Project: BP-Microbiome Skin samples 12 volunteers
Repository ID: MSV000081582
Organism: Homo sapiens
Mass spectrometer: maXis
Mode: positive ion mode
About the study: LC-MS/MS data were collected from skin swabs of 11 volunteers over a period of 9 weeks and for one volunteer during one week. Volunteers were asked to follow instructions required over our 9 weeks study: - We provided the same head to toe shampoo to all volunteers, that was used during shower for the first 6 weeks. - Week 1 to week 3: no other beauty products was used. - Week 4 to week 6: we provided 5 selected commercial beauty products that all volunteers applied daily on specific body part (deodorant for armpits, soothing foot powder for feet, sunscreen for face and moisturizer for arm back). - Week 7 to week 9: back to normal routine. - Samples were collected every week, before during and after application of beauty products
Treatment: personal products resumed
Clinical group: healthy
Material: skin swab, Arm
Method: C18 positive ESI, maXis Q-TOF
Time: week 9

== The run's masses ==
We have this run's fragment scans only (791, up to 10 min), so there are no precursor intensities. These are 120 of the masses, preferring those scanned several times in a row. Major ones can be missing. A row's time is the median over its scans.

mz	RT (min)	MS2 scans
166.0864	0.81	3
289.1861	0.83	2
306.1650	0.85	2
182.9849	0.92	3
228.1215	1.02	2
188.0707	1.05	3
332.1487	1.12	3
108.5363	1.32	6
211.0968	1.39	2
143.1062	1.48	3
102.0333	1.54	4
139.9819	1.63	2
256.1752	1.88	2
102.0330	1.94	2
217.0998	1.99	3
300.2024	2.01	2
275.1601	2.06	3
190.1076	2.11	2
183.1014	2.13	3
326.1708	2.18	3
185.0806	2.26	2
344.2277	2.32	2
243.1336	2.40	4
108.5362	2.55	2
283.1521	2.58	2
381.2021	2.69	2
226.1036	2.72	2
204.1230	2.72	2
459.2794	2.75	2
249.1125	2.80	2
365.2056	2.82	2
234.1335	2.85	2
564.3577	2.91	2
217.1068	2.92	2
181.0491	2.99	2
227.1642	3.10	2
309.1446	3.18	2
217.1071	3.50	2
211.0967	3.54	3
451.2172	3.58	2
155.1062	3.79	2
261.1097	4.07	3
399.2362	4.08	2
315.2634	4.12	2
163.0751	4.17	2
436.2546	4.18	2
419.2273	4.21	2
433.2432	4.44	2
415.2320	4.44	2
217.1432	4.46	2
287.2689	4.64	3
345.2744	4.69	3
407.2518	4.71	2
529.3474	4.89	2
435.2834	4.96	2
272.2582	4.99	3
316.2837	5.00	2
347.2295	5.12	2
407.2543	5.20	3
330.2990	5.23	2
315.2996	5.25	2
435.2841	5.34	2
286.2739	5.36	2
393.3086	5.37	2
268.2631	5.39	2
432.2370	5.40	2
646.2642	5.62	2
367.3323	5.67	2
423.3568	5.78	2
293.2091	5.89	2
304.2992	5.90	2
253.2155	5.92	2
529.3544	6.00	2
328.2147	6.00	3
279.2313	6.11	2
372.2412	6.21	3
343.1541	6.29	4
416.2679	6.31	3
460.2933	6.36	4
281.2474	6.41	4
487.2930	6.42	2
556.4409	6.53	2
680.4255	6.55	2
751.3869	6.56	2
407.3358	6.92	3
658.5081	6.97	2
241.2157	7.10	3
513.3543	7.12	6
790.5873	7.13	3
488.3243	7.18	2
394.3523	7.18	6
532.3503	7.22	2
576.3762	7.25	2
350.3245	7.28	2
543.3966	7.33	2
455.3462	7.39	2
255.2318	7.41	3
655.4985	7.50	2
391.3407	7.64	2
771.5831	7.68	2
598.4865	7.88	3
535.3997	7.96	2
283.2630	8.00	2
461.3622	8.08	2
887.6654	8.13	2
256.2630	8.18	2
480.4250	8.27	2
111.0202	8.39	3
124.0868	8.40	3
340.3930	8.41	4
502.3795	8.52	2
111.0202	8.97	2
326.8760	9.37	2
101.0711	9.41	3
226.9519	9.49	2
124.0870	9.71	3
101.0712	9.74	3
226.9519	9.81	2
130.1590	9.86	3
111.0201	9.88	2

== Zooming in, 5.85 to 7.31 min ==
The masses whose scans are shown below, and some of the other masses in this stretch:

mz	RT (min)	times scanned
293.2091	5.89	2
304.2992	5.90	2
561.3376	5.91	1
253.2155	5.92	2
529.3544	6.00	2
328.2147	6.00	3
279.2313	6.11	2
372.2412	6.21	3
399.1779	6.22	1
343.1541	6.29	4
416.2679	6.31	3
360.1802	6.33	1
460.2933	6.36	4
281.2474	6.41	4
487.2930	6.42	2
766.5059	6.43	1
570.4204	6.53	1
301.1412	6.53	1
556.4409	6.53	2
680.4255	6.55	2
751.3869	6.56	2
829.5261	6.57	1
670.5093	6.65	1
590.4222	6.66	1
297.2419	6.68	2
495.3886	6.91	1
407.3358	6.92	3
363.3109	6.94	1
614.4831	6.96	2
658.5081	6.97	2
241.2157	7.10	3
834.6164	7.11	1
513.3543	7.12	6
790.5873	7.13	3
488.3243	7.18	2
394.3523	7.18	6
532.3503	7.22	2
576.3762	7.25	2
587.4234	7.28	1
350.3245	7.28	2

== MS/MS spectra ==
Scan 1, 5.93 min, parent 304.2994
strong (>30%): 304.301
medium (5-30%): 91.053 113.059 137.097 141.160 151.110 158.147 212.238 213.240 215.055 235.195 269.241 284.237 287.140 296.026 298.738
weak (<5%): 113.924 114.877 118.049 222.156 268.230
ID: Best ion formula, uncertain: C21H38N+.

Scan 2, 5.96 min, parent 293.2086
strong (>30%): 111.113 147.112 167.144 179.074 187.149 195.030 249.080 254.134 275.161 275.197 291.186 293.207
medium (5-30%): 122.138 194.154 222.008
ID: Precursor loses H2O to 275.197. By mass alone: 167.144 C11H19O+, 147.112 C6H15N2O2+.

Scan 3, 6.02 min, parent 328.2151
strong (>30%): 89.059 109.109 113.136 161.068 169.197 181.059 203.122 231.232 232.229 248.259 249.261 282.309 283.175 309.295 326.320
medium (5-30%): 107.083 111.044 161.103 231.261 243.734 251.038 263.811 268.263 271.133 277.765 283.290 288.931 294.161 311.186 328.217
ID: Precursor loses SO3 to 248.259. By mass alone: 89.059 C4H9O2+. Commonly read as 89.059 (polyethylene glycol unit), though other structures fit.

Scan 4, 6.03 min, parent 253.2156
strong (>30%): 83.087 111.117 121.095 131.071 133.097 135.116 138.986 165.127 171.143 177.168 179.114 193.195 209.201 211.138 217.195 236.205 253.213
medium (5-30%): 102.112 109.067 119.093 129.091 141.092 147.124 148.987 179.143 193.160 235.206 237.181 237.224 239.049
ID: Best ion formula, uncertain: C16H29O2+. Much of the strong signal is not assigned to this ion.

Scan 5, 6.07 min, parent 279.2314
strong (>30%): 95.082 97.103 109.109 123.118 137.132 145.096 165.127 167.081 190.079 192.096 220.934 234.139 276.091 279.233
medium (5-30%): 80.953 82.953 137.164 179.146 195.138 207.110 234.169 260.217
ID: Composition C18H31O2+; not identified further. A better scan would help confirm this. Much of the strong signal is not assigned to this ion.

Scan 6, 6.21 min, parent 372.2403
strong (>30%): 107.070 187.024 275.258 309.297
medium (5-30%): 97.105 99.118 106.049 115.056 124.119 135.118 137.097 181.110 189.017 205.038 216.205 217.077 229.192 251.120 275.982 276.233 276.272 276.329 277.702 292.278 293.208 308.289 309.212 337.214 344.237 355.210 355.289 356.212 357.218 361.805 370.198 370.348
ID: Composition C16H38NO6S+; not identified further. A better scan would help confirm this.

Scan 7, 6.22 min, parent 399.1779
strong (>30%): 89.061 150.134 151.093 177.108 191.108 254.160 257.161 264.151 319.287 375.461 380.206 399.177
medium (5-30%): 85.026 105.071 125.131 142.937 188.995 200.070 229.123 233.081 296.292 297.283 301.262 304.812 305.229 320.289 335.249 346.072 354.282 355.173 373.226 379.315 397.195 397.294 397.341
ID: By mass alone: 125.131 C9H17+, 105.071 C8H9+.

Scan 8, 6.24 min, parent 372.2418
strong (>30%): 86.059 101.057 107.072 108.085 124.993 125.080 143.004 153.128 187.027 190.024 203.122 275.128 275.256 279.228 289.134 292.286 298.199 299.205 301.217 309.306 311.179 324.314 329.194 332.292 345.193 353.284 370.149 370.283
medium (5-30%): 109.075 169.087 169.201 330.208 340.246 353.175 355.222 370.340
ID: Composition C16H38NO6S+; not identified further. A better scan would help confirm this. Much of the strong signal is not assigned to this ion.

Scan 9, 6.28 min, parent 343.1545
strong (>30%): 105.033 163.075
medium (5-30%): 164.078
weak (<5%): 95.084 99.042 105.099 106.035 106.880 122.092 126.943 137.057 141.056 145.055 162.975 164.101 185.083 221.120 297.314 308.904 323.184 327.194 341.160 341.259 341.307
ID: [M+H]+ of C20H22O5; best candidate, uncertain: Di(propylene glycol) dibenzoate, CC(COCC(C)OC(=O)c1ccccc1)OC(=O)c1ccccc1. A better scan would help confirm this.
Chance of each structure for C20H22O5 [M+H]+: Di(propylene glycol) dibenzoate, CC(COCC(C)OC(=O)c1ccccc1)OC(=O)c1ccccc1 (55%); 2-(2-benzoyloxypropoxy)propyl benzoate, CC(COC(=O)c1ccccc1)OCC(C)OC(=O)c1ccccc1 (7%); 3-(3-benzoyloxypropoxy)propyl benzoate, O=C(OCCCOCCCOC(=O)c1ccccc1)c1ccccc1 (5%); none of these (33%)
Annotated peaks: 105.033 C7H5O+; 163.075 C10H11O2+

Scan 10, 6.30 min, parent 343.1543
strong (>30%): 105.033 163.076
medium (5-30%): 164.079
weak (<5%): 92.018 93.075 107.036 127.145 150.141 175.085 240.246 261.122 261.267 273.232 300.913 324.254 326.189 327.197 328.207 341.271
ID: Likely Di(propylene glycol) dibenzoate, CC(COCC(C)OC(=O)c1ccccc1)OC(=O)c1ccccc1 or a close isomer (C20H22O5, [M+H]+). A better scan would help confirm this.
Chance of each structure for C20H22O5 [M+H]+: Di(propylene glycol) dibenzoate, CC(COCC(C)OC(=O)c1ccccc1)OC(=O)c1ccccc1 (47%); 2-(2-benzoyloxypropoxy)propyl benzoate, CC(COC(=O)c1ccccc1)OCC(C)OC(=O)c1ccccc1 (5%); 3-(3-benzoyloxypropoxy)propyl benzoate, O=C(OCCCOCCCOC(=O)c1ccccc1)c1ccccc1 (5%); none of these (43%)
Annotated peaks: 105.033 C7H5O+; 163.076 C10H11O2+

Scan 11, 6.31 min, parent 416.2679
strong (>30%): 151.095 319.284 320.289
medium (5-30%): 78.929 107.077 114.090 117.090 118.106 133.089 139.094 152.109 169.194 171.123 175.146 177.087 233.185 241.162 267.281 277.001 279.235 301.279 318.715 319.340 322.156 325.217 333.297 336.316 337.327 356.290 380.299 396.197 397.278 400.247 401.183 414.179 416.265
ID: [M+NH4]+ of C18H38O7S; a weak lead is 2-[2-(2-dodecoxyethoxy)ethoxy]ethyl hydrogen sulfate, CCCCCCCCCCCCOCCOCCOCCOS(=O)(=O)O or something close to it. A better scan would help confirm this.
Annotated peaks: 117.090 C6H13O2+; 169.194 C12H25+; 319.284 C18H39O4+ (H3NO3S lost); 416.265 C18H42NO7S+ precursor

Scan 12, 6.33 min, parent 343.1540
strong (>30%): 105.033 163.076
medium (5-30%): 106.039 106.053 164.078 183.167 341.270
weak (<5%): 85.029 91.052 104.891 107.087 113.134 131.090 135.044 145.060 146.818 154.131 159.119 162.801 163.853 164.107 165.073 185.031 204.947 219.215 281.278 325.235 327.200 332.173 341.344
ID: Ion C20H23O5+, likely [M+H]+ of C20H22O5; structure open. A better scan would help confirm this.
Chance of each structure for C20H22O5 [M+H]+: Di(propylene glycol) dibenzoate, CC(COCC(C)OC(=O)c1ccccc1)OC(=O)c1ccccc1 (35%); 2-(2-benzoyloxypropoxy)propyl benzoate, CC(COC(=O)c1ccccc1)OCC(C)OC(=O)c1ccccc1 (19%); 3-(3-benzoyloxypropoxy)propyl benzoate, O=C(OCCCOCCCOC(=O)c1ccccc1)c1ccccc1 (12%); 3-(2-benzoyloxypropoxy)propyl benzoate, CC(COCCCOC(=O)c1ccccc1)OC(=O)c1ccccc1 (3%); none of these (31%)
Annotated peaks: 105.033 C7H5O+; 135.044 C8H7O2+; 163.076 C10H11O2+

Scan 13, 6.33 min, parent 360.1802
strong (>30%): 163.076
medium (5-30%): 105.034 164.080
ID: Appears at about the same time as scan 10, and the two masses fit one molecule, C20H22O5, as [M+H]+ there and [M+NH4]+ here. [M+NH4]+ of C20H22O5; best candidate, uncertain: Di(propylene glycol) dibenzoate, CC(COCC(C)OC(=O)c1ccccc1)OC(=O)c1ccccc1. Class: Benzene and substituted derivatives.
Chance of each structure for C20H22O5 [M+NH4]+: Di(propylene glycol) dibenzoate, CC(COCC(C)OC(=O)c1ccccc1)OC(=O)c1ccccc1 (62%); 2-(2-benzoyloxypropoxy)propyl benzoate, CC(COC(=O)c1ccccc1)OCC(C)OC(=O)c1ccccc1 (14%); 2-(1-benzoyloxypropan-2-yloxy)propyl benzoate, CC(COC(=O)c1ccccc1)OC(C)COC(=O)c1ccccc1 (6%); 3-(3-benzoyloxypropoxy)propyl benzoate, O=C(OCCCOCCCOC(=O)c1ccccc1)c1ccccc1 (4%); none of these (14%)
Annotated peaks: 105.034 C7H5O+; 163.076 C10H11O2+

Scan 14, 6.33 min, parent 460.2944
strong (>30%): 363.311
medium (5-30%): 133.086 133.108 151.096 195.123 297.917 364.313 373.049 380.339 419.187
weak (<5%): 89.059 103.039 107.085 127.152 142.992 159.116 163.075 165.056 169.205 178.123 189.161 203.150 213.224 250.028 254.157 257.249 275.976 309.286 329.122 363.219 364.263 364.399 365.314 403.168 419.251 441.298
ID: [M+NH4]+ of C20H42O8S; a weak lead is CCCCCCCCCCCCOCCOCCOCCOCCOS(=O)(=O)O or something close to it. Class: Organic sulfuric acids and derivatives.
Annotated peaks: 103.039 C4H7O3+; 133.086 C6H13O3+; 151.096 C6H15O4+; 159.116 C12H15+; 163.075 C10H11O2+; 165.056 C9H9O3+; 178.123 C11H16NO+; 195.123 C8H19O5+; 363.219 C18H35O5S+; 363.311 C20H43O5+ (H3NO3S lost)

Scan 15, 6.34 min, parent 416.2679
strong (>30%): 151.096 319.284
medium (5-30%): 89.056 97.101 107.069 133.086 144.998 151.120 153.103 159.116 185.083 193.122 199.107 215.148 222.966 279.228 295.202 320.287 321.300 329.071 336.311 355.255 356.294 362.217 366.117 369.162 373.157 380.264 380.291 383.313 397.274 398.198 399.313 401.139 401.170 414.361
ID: Composition C18H42NO7S+; not identified further. A better scan would help confirm this.

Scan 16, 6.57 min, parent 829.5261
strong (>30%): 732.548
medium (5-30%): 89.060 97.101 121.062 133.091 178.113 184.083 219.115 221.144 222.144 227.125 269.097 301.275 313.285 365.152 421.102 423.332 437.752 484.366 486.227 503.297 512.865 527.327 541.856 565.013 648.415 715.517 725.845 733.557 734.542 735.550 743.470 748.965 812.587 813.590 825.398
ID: By mass alone: 97.101 C7H13+, 89.060 C4H9O2+. Commonly read as 89.060 (polyethylene glycol unit), though other structures fit.

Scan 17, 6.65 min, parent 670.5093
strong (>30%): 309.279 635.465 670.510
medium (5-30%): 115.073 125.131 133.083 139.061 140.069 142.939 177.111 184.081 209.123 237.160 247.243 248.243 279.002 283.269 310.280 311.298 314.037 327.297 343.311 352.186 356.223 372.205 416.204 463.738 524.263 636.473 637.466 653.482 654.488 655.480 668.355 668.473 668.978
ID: Precursor loses NH3 to 653.482. By mass alone: 125.131 C9H17+.

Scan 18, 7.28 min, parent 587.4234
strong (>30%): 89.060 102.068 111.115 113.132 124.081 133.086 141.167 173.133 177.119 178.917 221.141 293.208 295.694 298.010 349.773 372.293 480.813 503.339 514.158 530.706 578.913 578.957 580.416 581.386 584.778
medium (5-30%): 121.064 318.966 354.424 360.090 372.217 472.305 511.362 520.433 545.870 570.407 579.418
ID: By mass alone: 113.132 C8H17+, 111.115 C8H15+, 89.060 C4H9O2+. Commonly read as 89.060 (polyethylene glycol unit), though other structures fit.

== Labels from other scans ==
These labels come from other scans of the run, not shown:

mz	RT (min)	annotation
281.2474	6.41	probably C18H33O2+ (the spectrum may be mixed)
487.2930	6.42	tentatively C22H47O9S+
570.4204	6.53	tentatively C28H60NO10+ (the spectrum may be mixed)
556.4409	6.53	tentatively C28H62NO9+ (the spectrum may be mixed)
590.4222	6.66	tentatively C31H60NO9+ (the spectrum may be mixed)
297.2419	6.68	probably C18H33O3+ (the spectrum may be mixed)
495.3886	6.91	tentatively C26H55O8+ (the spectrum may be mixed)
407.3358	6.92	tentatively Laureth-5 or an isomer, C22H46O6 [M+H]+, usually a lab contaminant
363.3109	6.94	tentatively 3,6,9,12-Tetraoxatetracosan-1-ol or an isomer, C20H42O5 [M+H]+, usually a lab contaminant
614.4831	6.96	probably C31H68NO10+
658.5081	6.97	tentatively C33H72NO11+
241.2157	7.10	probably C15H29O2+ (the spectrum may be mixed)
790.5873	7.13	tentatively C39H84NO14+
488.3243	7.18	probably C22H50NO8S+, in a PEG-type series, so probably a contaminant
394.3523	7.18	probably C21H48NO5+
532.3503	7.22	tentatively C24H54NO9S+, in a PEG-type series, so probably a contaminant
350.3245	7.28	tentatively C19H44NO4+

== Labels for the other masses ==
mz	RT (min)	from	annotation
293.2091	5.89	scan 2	unassigned
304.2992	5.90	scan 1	tentatively C21H38N+
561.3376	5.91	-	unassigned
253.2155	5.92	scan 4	tentatively C16H29O2+ (the spectrum may be mixed)
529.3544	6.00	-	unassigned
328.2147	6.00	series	likely an ethoxylated polymer, in a series with steps of C2H4O
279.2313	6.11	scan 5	probably C18H31O2+ (the spectrum may be mixed)
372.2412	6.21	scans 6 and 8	probably C16H38NO6S+, in a PEG-type series, so probably a contaminant
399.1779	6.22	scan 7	unassigned
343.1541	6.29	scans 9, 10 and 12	likely Di(propylene glycol) dibenzoate or an isomer, C20H22O5 [M+H]+, usually a lab contaminant
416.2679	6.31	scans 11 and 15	tentatively 2-[2-(2-dodecoxyethoxy)ethoxy]ethyl hydrogen sulfate or an isomer, C18H38O7S [M+NH4]+, usually a lab contaminant
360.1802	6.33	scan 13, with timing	probably [M+NH4]+ of the molecule that gives 343.1541 (likely Di(propylene glycol) dibenzoate or an isomer), usually a lab contaminant
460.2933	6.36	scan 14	tentatively CCCCCCCCCCCCOCCOCCOCCOCCOS(=O)(=O)O or an isomer, C20H42O8S [M+NH4]+, usually a lab contaminant
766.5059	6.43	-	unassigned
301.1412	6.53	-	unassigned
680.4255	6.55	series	likely an ethoxylated polymer, in a series with steps of C2H4O
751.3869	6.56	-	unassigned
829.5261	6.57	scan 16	unassigned
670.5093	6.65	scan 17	unassigned
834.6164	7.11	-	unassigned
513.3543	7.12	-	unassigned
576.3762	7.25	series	likely an ethoxylated polymer, in a series with steps of C2H4O
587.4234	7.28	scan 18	unassigned

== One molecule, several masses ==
- At 6.29 min, 2 masses probably come from one molecule, likely Di(propylene glycol) dibenzoate or an isomer (C20H22O5), usually a lab contaminant: 343.1541 [M+H]+ and 360.1802 [M+NH4]+.